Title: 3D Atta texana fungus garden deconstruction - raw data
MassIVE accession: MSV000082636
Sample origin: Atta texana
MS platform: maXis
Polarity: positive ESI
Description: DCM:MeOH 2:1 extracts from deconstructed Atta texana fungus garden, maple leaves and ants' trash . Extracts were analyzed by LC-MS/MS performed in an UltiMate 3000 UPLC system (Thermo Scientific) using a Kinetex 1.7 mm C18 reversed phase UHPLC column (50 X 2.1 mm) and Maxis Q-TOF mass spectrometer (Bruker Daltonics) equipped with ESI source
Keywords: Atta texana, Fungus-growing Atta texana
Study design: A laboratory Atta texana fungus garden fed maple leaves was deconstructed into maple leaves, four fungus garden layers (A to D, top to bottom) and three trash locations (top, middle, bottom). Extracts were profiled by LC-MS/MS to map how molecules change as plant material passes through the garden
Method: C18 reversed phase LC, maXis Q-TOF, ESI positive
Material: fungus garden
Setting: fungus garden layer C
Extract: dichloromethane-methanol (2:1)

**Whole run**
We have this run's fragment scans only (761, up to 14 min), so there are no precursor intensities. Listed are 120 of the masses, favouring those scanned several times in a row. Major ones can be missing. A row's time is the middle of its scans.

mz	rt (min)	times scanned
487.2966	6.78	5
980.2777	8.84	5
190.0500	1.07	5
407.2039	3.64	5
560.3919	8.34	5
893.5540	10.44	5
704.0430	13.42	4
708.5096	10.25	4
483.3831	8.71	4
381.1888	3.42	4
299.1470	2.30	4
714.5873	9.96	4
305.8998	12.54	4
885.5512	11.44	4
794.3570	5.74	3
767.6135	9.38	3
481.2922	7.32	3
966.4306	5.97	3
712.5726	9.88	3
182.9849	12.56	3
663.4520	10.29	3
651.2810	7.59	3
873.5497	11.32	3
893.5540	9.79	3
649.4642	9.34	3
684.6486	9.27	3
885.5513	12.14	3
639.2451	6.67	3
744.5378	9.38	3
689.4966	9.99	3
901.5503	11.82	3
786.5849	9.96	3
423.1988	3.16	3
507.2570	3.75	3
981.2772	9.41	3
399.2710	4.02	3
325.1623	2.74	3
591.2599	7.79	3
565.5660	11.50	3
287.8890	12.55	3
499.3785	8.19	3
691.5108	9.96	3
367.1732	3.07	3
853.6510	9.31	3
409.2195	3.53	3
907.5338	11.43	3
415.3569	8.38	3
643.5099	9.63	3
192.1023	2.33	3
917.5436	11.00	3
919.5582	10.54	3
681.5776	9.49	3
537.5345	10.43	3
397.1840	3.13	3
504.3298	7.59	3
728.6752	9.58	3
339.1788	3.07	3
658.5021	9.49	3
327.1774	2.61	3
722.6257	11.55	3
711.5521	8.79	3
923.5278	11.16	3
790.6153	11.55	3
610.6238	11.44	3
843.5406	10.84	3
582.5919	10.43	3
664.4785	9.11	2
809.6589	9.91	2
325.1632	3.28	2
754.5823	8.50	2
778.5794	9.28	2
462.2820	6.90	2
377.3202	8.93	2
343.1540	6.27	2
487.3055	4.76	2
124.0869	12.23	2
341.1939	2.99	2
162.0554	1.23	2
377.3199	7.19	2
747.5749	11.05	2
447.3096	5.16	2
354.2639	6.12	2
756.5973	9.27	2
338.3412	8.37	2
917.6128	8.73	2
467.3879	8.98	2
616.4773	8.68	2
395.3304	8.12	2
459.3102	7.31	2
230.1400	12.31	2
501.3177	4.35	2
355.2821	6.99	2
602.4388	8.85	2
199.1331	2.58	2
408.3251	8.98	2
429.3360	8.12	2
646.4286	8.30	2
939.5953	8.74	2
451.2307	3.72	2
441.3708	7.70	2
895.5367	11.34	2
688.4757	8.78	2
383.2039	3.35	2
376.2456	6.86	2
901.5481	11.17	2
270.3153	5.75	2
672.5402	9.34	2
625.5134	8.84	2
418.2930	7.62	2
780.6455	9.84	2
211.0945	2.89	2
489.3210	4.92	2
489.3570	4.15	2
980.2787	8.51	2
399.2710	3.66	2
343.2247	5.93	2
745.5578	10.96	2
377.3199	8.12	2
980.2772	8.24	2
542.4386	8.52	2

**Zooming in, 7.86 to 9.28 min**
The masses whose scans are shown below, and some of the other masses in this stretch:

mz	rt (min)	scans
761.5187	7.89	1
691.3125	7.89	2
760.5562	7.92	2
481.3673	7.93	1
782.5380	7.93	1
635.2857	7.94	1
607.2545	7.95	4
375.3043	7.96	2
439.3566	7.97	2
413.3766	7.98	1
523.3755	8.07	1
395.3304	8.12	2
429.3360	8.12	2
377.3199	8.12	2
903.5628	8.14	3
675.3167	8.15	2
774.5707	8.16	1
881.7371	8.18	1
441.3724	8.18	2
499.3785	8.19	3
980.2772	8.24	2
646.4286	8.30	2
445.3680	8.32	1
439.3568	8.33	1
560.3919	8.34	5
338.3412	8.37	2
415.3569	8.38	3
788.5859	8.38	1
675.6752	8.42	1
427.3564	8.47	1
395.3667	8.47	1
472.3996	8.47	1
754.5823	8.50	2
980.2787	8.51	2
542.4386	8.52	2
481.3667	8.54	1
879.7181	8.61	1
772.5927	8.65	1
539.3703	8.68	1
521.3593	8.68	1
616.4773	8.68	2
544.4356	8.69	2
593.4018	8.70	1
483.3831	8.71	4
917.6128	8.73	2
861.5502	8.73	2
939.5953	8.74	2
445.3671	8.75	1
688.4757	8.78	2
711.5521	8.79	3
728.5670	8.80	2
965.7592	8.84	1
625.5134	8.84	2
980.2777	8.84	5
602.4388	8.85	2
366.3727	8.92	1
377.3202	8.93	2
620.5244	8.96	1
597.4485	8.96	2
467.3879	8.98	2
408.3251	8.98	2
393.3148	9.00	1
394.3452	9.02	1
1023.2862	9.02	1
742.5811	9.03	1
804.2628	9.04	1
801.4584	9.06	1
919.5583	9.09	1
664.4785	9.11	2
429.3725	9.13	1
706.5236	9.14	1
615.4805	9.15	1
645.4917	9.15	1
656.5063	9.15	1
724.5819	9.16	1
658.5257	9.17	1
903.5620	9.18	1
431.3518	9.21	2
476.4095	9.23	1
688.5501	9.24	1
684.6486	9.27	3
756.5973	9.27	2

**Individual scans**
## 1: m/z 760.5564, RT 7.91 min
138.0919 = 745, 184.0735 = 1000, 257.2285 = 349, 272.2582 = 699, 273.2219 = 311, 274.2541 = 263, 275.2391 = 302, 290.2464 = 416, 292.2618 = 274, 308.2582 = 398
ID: Fragments with one fitting formula: 138.0919 C8H12NO+.

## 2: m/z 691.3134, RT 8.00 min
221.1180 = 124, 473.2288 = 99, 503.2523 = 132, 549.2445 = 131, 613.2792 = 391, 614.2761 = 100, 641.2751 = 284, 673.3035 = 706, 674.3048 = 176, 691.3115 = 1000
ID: Ion formula probably C40H43N4O7+.
Assigned peaks:
- m/z 221.1180 C13H17O3+
- m/z 473.2288 C25H33N2O7+
- m/z 503.2523 C30H35N2O5+ loss of C10H8N2O2
- m/z 613.2792 C38H37N4O4+ loss of C2H6O3
- m/z 641.2751 C39H37N4O5+
- m/z 673.3035 C40H41N4O6+ loss of H2O
- m/z 691.3115 precursor

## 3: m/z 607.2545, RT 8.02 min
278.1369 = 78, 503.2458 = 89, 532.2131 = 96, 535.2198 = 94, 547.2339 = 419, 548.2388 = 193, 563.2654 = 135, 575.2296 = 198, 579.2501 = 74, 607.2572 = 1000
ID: Ion formula probably C35H35N4O6+.
Assigned peaks:
- m/z 278.1369 C13H18N4O3+•
- m/z 532.2131 C34H30NO5+ loss of CH5N3O
- m/z 535.2198 C33H31N2O5+ loss of C2H4N2O
- m/z 547.2339 C33H31N4O4+ loss of C2H4O2
- m/z 563.2654 C34H35N4O4+ loss of CO2
- m/z 575.2296 C34H31N4O5+ loss of CH4O
- m/z 607.2572 precursor

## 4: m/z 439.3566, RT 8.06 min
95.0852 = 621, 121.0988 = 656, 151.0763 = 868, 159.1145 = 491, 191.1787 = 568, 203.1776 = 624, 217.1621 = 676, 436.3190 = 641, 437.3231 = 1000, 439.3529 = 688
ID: Fragments with one fitting formula: 95.0852 C7H11+.

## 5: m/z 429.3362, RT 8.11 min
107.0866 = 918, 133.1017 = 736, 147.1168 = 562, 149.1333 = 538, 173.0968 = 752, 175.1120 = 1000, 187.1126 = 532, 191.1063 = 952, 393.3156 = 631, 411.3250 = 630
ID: Ion C28H45O3+, likely [M+H]+ of C28H44O3; structure open. Class: Steroids and steroid derivatives.
Candidates for C28H44O3 [M+H]+, with the chance of each:
- Ergosterol peroxide, CC(C)C(C)C=CC(C)C1CCC2C1(C)CCC1C23C=CC2(CC(O)CCC12C)OO3: 31%
- CC(C)CC=CC(C)C1CCC2C1(C)CCC1C23C=CC2(CC(C)(O)CCC12C)OO3: 9%
- CC(C)C(C)C=CC(C)C1CCC2(C)C1CCC1C3(C)CCC(O)CC34C=CC12OO4: 4%
- other: 56%
Assigned peaks:
- m/z 133.1017 C10H13+
- m/z 147.1168 C11H15+
- m/z 149.1333 C11H17+
- m/z 173.0968 C12H13O+
- m/z 175.1120 C12H15O+
- m/z 191.1063 C12H15O2+
- m/z 393.3156 C28H41O+ loss of 2 H2O
- m/z 411.3250 C28H43O2+ loss of H2O

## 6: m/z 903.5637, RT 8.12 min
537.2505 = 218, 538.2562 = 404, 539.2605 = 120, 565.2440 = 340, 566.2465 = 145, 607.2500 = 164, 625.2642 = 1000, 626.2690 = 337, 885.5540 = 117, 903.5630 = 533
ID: Ion C55H75N4O7+, likely [M+H]+ of C55H74N4O7; structure open. A better scan would help confirm this.
Assigned peaks:
- m/z 537.2505 C32H33N4O4+
- m/z 565.2440 C33H33N4O5+
- m/z 625.2642 C35H37N4O7+
- m/z 885.5540 C55H73N4O6+ loss of H2O
- m/z 903.5630 precursor

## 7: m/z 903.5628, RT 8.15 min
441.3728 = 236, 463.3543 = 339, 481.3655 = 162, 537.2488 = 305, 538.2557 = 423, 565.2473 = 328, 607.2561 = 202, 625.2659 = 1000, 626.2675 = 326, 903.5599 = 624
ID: Ion C55H75N4O7+, likely [M+H]+ of C55H74N4O7; structure open. Class: Tetrapyrroles and derivatives.
Candidates for C55H74N4O7 [M+H]+, with the chance of each:
- CCC1=C(C)C2=NC1=CC1=C(C)C3=C(O)C(O)(C(=O)OC)C(=C4NC(=CC5=NC(=C2)C(C(C)=O)=C5C)C(C)C4CCC(=O)OCC=C(C)CCCC(C)CCCC(C)CCCC(C)C)C3=N1: 7%
- CCC1=C(C)C2=NC1=CC1=NC3=C(C4=NC(=CC5=NC(=C2)C(CC)=C5C)C(C)C4CCC(=O)OCC=C(C)CCCC(C)CCCC(C)CCCC(C)C)C(O)(C(=O)OC)OC(=O)C3=C1C (in silico): 4%
- other: 89%
Assigned peaks:
- m/z 441.3728 C30H49O2+
- m/z 537.2488 C32H33N4O4+
- m/z 565.2473 C35H35NO6+•
- m/z 607.2561 C35H35N4O6+
- m/z 625.2659 C35H37N4O7+
- m/z 903.5599 precursor

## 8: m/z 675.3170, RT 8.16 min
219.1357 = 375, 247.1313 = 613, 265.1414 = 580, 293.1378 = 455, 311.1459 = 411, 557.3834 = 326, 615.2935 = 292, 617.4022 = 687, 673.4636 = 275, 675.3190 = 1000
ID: Ion formula probably C40H43N4O6+. A better scan would help confirm this.
Assigned peaks:
- m/z 219.1357 C12H17N3O+•
- m/z 247.1313 C13H17N3O2+•
- m/z 265.1414 C13H19N3O3+•
- m/z 293.1378 C16H21O5+
- m/z 311.1459 C14H21N3O5+•
- m/z 615.2935 C38H39N4O4+ loss of C2H4O2
- m/z 675.3190 precursor

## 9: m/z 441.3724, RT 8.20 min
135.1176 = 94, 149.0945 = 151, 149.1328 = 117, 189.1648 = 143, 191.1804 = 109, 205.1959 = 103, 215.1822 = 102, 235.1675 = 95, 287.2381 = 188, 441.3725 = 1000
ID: The ion is C30H49O2+. A better scan would help confirm this.

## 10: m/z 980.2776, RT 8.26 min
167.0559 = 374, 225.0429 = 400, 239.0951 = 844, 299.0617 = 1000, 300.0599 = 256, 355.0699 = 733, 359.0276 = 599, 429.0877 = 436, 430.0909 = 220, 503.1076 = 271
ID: Reads as siloxane background ion.

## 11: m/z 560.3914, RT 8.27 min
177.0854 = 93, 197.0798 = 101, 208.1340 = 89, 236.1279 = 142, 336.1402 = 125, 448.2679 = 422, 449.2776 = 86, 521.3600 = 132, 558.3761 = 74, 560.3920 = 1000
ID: Ion C31H55NNaO6+, likely [M+Na]+ of C31H55NO6; structure open. A better scan would help confirm this.
Assigned peaks:
- m/z 197.0798 C10H13O4+
- m/z 208.1340 C12H18NO2+
- m/z 236.1279 C13H18NO3+
- m/z 336.1402 C15H23NNaO6+
- m/z 448.2679 C23H39NNaO6+ loss of C8H16
- m/z 560.3920 precursor

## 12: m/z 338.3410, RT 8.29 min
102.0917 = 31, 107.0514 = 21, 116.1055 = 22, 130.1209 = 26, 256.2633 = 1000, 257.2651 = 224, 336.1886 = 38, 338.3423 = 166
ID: Ion C22H44NO+, likely [M+H]+ of C22H43NO; structure open. Class: Fatty Acyls. A better scan would help confirm this.
Assigned peaks:
- m/z 256.2633 C16H34NO+ loss of C6H10
- m/z 338.3423 precursor

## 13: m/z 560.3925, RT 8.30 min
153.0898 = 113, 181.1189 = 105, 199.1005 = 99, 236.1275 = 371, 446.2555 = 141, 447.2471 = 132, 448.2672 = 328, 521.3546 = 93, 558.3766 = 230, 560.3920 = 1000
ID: Ion C31H55NNaO6+, likely [M+Na]+ of C31H55NO6; structure open. A better scan would help confirm this.
Assigned peaks:
- m/z 181.1189 C9H18NaO2+
- m/z 236.1275 C13H18NO3+
- m/z 448.2672 C23H39NNaO6+ loss of C8H16
- m/z 560.3920 precursor

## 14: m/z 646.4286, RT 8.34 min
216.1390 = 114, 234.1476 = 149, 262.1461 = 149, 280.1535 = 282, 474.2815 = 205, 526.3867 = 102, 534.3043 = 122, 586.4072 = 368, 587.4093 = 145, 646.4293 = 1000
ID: Ion formula probably C35H61NNaO8+.
Assigned peaks:
- m/z 216.1390 C14H18NO+
- m/z 234.1476 C14H20NO2+
- m/z 280.1535 C15H22NO4+
- m/z 474.2815 C25H41NNaO6+ loss of C10H20O2
- m/z 534.3043 C27H45NNaO8+ loss of C8H16
- m/z 586.4072 C33H57NNaO6+ loss of C2H4O2
- m/z 646.4293 precursor

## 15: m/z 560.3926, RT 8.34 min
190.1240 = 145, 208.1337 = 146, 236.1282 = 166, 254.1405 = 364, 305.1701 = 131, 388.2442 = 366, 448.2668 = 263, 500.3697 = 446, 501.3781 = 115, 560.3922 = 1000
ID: Ion C31H55NNaO6+, likely [M+Na]+ of C31H55NO6; structure open.
Assigned peaks:
- m/z 208.1337 C12H18NO2+
- m/z 236.1282 C13H18NO3+
- m/z 388.2442 C21H35NNaO4+ loss of C10H20O2
- m/z 448.2668 C23H39NNaO6+ loss of C8H16
- m/z 500.3697 C29H51NNaO4+ loss of C2H4O2
- m/z 501.3781 C29H52NNaO4+•
- m/z 560.3922 precursor

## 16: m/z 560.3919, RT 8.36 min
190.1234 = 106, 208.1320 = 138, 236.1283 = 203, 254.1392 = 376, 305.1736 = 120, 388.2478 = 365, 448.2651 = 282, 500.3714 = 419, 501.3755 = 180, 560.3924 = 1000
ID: Ion C31H55NNaO6+, likely [M+Na]+ of C31H55NO6; structure open.
Assigned peaks:
- m/z 190.1234 C12H16NO+
- m/z 208.1320 C12H18NO2+
- m/z 236.1283 C13H18NO3+
- m/z 254.1392 C13H20NO4+
- m/z 448.2651 C23H39NNaO6+ loss of C8H16
- m/z 500.3714 C29H51NNaO4+ loss of C2H4O2
- m/z 560.3924 precursor

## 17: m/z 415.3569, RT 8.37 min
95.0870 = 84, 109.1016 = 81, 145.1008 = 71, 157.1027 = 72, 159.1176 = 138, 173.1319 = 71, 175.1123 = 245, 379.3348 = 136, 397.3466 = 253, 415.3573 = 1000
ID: Ion C28H47O2+, likely [M+H]+ of C28H46O2; structure open. Class: Steroids and steroid derivatives.
Candidates for C28H46O2 [M+H]+, with the chance of each:
- CC(C)C(C)CCC(C)C1CCC2C3C(C=O)=C4CC(O)CCC4(C)C3CCC12C: 17%
- 7-Ketocampesterol, CC(C)C(C)CCC(C)C1CCC2C3C(=O)C=C4CC(O)CCC4(C)C3CCC12C: 12%
- CCC(CCCC1CCC2C3C(=O)C=C4CC(O)CCC4(C)C3CCC12C)C(C)C: 3%
- other: 68%
Assigned peaks:
- m/z 109.1016 C8H13+
- m/z 145.1008 C11H13+
- m/z 159.1176 C12H15+
- m/z 173.1319 C13H17+
- m/z 175.1123 C12H15O+
- m/z 379.3348 C28H43+ loss of 2 H2O
- m/z 397.3466 C28H45O+ loss of H2O
- m/z 415.3573 precursor

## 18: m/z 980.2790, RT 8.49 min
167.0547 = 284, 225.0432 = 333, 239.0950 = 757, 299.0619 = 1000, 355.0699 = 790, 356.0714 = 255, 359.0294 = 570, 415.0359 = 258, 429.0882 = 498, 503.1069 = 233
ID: Reads as siloxane background ion.

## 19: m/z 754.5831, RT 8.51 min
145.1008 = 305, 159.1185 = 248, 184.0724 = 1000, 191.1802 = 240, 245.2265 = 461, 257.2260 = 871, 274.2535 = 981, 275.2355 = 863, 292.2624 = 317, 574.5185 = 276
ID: Mass differences fit C6H12O6 to 574.5185. Fragments with one fitting formula: 145.1008 C11H13+.

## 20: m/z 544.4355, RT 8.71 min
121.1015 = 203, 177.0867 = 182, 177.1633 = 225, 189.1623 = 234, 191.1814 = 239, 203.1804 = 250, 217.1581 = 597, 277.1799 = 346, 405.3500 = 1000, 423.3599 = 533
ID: Ion formula probably C34H58NO4+. A better scan would help confirm this.
Candidates for C34H54O4 [M+NH4]+, with the chance of each:
- Betulin diacetate, C=C(C)C1CCC2(COC(C)=O)CCC3(C)C(CCC4C5(C)CCC(OC(C)=O)C(C)(C)C5CCC43C)C12: 17%
- Erythrodiol diacetate, CC(=O)OCC12CCC(C)(C)CC1C1=CCC3C4(C)CCC(OC(C)=O)C(C)(C)C4CCC3(C)C1(C)CC2: 6%
- C=C1CCC2(COC(C)=O)CCC3(C)C(CCC4C5(C)CCC(OC(C)=O)C(C)(C)C5CCC43C)C2C1C: 6%
- Serratenediol diacetate, CC(=O)OC1CCC2(C)C3CCC4C(C)(CCC5C(C)(C)C(OC(C)=O)CCC45C)CC3=CCC2C1(C)C: 4%
- CC(=O)OCC12CCC(C)C(C)C1C1=CCC3C4(C)CCC(OC(C)=O)C(C)(C)C4CCC3(C)C1(C)CC2: 4%
- other: 63%
Assigned peaks:
- m/z 121.1015 C9H13+
- m/z 177.1633 C13H21+
- m/z 217.1581 C15H21O+
- m/z 277.1799 C17H25O3+
- m/z 423.3599 C30H47O+ loss of C4H11NO3

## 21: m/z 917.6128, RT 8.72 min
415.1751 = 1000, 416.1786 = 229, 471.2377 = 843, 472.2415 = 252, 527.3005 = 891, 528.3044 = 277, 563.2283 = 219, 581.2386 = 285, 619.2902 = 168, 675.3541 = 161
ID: Tentatively CC(C)(C)c1cc(CCC(=O)OCC(CO)(COC(=O)CCc2cc(C(C)(C)C)c(O)c(C(C)(C)C)c2)COC(=O)CCc2cc(C(C)(C)C)c(O)c(C(C)(C)C)c2)cc(C(C)(C)C)c1O (C56H84O10, [M+H]+). A better scan would help confirm this.
Candidates for C56H84O10 [M+H]+, with the chance of each:
- CC(C)(C)c1cc(CCC(=O)OCC(CO)(COC(=O)CCc2cc(C(C)(C)C)c(O)c(C(C)(C)C)c2)COC(=O)CCc2cc(C(C)(C)C)c(O)c(C(C)(C)C)c2)cc(C(C)(C)C)c1O: 60%
- other: 40%
Assigned peaks:
- m/z 415.1751 C23H27O7+
- m/z 471.2377 C27H35O7+
- m/z 527.3005 C31H43O7+
- m/z 563.2283 C32H35O9+
- m/z 581.2386 C32H37O10+
- m/z 619.2902 C36H43O9+
- m/z 675.3541 C40H51O9+

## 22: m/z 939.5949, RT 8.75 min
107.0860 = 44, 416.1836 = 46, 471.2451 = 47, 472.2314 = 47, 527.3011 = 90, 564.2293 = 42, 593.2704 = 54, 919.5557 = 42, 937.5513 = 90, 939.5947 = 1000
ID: Appears at about the same time as scan 21, and the two masses fit one molecule, C56H84O10, as [M+H]+ there and [M+Na]+ here. The ion is then C56H84NaO10+.
Assigned peaks:
- m/z 107.0860 C8H11+
- m/z 416.1836 C23H28O7+•
- m/z 472.2314 C23H36O10+•
- m/z 527.3011 C31H43O7+
- m/z 593.2704 C32H42NaO9+
- m/z 939.5947 precursor

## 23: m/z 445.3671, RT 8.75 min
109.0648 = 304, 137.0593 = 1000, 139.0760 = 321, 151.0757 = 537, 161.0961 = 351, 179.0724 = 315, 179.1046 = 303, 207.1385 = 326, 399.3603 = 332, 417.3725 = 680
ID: Ion formula probably C29H49O3+.
Assigned peaks:
- m/z 109.0648 C7H9O+
- m/z 137.0593 C8H9O2+
- m/z 139.0760 C8H11O2+
- m/z 151.0757 C9H11O2+
- m/z 161.0961 C11H13O+
- m/z 207.1385 C13H19O2+
- m/z 399.3603 C28H47O+ loss of CH2O2
- m/z 417.3725 C28H49O2+ loss of CO

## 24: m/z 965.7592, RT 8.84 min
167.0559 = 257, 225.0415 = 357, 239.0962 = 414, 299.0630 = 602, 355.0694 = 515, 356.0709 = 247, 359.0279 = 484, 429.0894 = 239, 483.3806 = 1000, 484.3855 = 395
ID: Ion formula probably C64H101O6+. This ion alone may not settle the call. Some main peaks are unassigned, so the spectrum may be mixed.

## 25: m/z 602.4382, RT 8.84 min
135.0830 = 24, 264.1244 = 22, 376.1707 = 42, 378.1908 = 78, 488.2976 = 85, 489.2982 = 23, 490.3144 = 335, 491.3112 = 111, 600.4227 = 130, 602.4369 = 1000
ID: Ion formula probably C34H61NNaO6+. A better scan would help confirm this.
Assigned peaks:
- m/z 376.1707 C18H27NNaO6+
- m/z 488.2976 C26H43NNaO6+ loss of C8H18
- m/z 490.3144 C26H45NNaO6+ loss of C8H16
- m/z 602.4369 precursor

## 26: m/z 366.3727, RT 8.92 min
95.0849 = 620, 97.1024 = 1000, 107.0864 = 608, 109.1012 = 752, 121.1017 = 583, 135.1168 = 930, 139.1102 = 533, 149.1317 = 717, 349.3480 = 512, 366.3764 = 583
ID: Fragments with one fitting formula: 149.1317 C11H17+, 135.1168 C10H15+, 121.1017 C9H13+, 109.1012 C8H13+, 95.0849 C7H11+.

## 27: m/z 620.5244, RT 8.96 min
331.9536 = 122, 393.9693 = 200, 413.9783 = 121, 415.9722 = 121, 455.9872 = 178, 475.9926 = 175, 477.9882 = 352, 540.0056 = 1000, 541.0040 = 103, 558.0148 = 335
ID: Ion formula probably C38H70NO5+. Some main peaks are unassigned, so the spectrum may be mixed.

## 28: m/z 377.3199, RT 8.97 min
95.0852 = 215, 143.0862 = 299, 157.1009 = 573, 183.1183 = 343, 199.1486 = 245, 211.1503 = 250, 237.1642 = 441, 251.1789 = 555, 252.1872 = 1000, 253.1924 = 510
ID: Ion formula probably C28H41+.
Candidates, with the chance of each:
- CC(C)C(C)C=CC(C)C1CC=C2C3=C(CCC21C)C1(C)CCC(O)CC1=CC3 as [M+H-H2O]+: 8%
- CC(C)C(C)C=CC(C)C1CCC2C3=CC=C4C=CCCC4(C)C3=CCC21C as [M+H]+: 7%
- other: 85%
Assigned peaks:
- m/z 95.0852 C7H11+
- m/z 143.0862 C11H11+
- m/z 157.1009 C12H13+
- m/z 199.1486 C15H19+ loss of C13H22
- m/z 237.1642 C18H21+ loss of C10H20
- m/z 251.1789 C19H23+ loss of C9H18
- m/z 252.1872 C19H24+•

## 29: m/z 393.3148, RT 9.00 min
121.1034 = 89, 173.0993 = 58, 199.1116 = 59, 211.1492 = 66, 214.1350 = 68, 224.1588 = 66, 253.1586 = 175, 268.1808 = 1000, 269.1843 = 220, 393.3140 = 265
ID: Formula candidates: C28H41O+ 0.73. Assuming C28H41O+: fragment formulas: 253.1586 C18H21O+, 199.1116 C14H15O+.

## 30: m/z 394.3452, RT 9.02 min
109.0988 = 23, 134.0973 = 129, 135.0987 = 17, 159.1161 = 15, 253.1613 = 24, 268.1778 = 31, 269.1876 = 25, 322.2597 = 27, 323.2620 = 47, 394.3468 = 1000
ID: Ion formula probably C28H44N+.

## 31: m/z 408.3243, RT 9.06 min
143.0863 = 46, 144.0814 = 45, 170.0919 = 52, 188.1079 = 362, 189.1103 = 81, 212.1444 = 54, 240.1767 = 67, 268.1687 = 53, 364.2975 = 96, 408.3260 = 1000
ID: Fragments with one fitting formula: 170.0919 C7H12N3O2+, 144.0814 C10H10N+.

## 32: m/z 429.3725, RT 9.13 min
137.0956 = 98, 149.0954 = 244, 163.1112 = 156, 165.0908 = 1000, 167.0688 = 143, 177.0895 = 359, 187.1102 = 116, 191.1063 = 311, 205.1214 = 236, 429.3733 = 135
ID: Ion formula probably C29H49O2+.
Assigned peaks:
- m/z 137.0956 C9H13O+
- m/z 149.0954 C10H13O+
- m/z 163.1112 C11H15O+
- m/z 165.0908 C10H13O2+
- m/z 191.1063 C12H15O2+
- m/z 205.1214 C13H17O2+
- m/z 429.3733 precursor

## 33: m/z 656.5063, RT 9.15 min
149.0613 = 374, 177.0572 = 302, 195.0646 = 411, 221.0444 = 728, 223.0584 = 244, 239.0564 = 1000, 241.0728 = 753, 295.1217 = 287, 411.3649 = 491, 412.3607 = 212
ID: Ion formula probably C37H70NO8+.

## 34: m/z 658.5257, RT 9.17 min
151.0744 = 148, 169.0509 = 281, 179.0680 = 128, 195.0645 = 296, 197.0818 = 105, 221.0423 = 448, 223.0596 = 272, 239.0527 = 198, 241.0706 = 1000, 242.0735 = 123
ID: Ion formula probably C37H72NO8+.
Assigned peaks:
- m/z 151.0744 C9H11O2+
- m/z 195.0645 C10H11O4+
- m/z 223.0596 C11H11O5+
- m/z 241.0706 C11H13O6+

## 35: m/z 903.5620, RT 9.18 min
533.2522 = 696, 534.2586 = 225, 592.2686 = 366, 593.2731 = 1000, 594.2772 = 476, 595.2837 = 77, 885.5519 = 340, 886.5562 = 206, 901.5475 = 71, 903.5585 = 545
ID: Ion formula probably C55H75N4O7+.
Assigned peaks:
- m/z 534.2586 C30H36N3O6+
- m/z 592.2686 C37H38NO6+
- m/z 593.2731 C35H37N4O5+
- m/z 885.5519 C55H73N4O6+ loss of H2O
- m/z 886.5562 C55H74N4O6+•
- m/z 903.5585 precursor

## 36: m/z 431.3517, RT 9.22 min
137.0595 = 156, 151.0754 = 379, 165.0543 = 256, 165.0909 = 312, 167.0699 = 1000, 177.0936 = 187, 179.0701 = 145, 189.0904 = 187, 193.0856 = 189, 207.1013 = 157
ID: Ion C28H47O3+, likely [M+H]+ of C28H46O3; structure open.
Candidates for C28H46O3 [M+H]+, with the chance of each:
- CC1=C(C)C2=C(CCC(C)(CCCC(C)CCCC(C)CCCC(C)C)O2)C(=O)C1=O: 11%
- CC(=CCC1=C(O)C(C)=C(C)C(=O)C1=O)CCCC(C)CCCC(C)CCCC(C)C: 6%
- Cc1c(O)cc2c(c1C)OC(C)(CCCC(C)CCCC(C)CCCC(C)C)CC2=O: 5%
- Cc1c(O)cc2c(c1C=O)OC(C)(CCCC(C)CCCC(C)CCCC(C)C)CC2: 3%
- other: 75%
Assigned peaks:
- m/z 137.0595 C8H9O2+
- m/z 151.0754 C9H11O2+
- m/z 165.0543 C9H9O3+
- m/z 165.0909 C10H13O2+
- m/z 167.0699 C9H11O3+
- m/z 179.0701 C10H11O3+
- m/z 189.0904 C12H13O2+
- m/z 193.0856 C11H13O3+
- m/z 207.1013 C12H15O3+

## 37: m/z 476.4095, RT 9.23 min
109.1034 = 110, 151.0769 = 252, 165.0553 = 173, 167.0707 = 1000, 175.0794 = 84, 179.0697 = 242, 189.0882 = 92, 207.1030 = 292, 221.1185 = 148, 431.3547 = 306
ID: Ion formula probably C30H54NO3+. A better scan would help confirm this.
Assigned peaks:
- m/z 165.0553 C9H9O3+
- m/z 167.0707 C9H11O3+
- m/z 179.0697 C10H11O3+

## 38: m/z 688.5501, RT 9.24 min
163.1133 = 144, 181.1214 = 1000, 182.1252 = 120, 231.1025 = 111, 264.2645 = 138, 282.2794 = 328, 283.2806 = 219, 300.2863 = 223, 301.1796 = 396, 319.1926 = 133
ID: Ion formula probably C42H74NO6+. A better scan would help confirm this.
Assigned peaks:
- m/z 181.1214 C11H17O2+
- m/z 231.1025 C14H15O3+
- m/z 282.2794 C18H36NO+
- m/z 301.1796 C19H25O3+
- m/z 319.1926 C22H25NO+•

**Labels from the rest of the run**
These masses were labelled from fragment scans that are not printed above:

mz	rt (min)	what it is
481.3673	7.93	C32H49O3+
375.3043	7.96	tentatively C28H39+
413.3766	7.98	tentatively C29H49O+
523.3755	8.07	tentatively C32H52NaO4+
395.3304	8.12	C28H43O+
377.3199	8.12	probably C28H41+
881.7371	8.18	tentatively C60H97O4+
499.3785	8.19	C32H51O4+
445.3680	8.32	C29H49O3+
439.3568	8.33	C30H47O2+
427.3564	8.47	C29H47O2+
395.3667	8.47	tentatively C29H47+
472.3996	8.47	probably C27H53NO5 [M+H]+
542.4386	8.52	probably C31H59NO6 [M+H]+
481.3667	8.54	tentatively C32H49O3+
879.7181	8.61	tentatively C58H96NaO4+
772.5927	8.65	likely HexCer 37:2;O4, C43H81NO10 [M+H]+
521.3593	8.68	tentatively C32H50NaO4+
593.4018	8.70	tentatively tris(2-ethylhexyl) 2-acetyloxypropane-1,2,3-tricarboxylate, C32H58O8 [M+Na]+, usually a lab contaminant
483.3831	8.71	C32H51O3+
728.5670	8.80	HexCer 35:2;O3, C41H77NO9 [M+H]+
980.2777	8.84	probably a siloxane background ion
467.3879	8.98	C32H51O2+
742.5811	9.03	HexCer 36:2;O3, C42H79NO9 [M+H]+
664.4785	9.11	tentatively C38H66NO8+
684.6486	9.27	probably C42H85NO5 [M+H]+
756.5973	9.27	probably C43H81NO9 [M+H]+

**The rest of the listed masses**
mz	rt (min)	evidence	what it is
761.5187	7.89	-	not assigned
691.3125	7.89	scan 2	tentatively C40H43N4O7+
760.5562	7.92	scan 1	not assigned
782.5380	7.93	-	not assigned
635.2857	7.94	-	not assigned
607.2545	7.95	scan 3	tentatively C35H35N4O6+
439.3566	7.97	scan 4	not assigned
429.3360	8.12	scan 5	probably C28H44O3 [M+H]+
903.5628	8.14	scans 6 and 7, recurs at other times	probably C55H74N4O7 [M+H]+ (perhaps background, or a peak's tail)
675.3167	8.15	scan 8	tentatively C40H43N4O6+
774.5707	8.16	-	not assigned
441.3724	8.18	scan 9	probably C30H49O2+
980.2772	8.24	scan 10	probably a siloxane background ion
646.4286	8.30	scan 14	tentatively C35H61NNaO8+
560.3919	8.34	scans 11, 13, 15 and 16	probably C31H55NO6 [M+Na]+
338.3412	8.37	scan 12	probably C22H43NO [M+H]+
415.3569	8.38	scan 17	probably C28H46O2 [M+H]+
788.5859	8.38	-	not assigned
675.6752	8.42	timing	probably [2M+H]+ of the molecule that gives 338.3412 (C22H43NO)
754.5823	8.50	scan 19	not assigned
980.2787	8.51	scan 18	probably a siloxane background ion
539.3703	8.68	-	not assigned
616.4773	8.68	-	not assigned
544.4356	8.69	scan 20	tentatively C34H58NO4+
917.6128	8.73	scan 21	tentatively CC(C)(C)c1cc(CCC(=O)OCC(CO)(COC(=O)CCc2cc(C(C)(C)C)c(O)c(C(C)(C)C)c2)COC(=O)CCc2cc(C(C)(C)C)c(O)c(C(C)(C)C)c2)cc(C(C)(C)C)c1O, C56H84O10 [M+H]+, usually a lab contaminant
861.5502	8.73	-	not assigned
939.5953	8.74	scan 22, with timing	probably [M+Na]+ of the molecule that gives 917.6128 (C56H84O10), usually a lab contaminant
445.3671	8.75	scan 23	tentatively C29H49O3+
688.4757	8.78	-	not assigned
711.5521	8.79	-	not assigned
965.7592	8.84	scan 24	tentatively C64H101O6+ (the spectrum may be mixed)
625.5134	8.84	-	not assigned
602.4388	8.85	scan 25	tentatively C34H61NNaO6+
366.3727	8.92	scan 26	not assigned
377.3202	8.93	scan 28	tentatively C28H41+
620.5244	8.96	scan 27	tentatively C38H70NO5+ (the spectrum may be mixed)
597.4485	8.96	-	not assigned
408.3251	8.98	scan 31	not assigned
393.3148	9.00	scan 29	not assigned
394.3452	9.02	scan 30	tentatively C28H44N+
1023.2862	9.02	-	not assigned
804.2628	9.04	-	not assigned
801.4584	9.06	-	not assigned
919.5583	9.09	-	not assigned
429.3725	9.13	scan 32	tentatively C29H49O2+
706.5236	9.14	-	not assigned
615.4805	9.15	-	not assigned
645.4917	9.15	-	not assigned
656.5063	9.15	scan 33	tentatively C37H70NO8+
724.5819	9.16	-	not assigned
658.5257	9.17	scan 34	tentatively C37H72NO8+
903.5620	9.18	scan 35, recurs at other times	tentatively C55H75N4O7+ (perhaps background, or a peak's tail)
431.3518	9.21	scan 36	probably C28H46O3 [M+H]+
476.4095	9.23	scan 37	tentatively C30H54NO3+
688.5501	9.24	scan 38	tentatively C42H74NO6+

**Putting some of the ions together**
- At 8.37 min, 2 masses probably come from one molecule, C22H43NO: 338.3412 [M+H]+ and 675.6752 [2M+H]+.
- At 8.73 min, 2 masses probably come from one molecule, tentatively CC(C)(C)c1cc(CCC(=O)OCC(CO)(COC(=O)CCc2cc(C(C)(C)C)c(O)c(C(C)(C)C)c2)COC(=O)CCc2cc(C(C)(C)C)c(O)c(C(C)(C)C)c2)cc(C(C)(C)C)c1O (C56H84O10), usually a lab contaminant: 917.6128 [M+H]+ and 939.5953 [M+Na]+.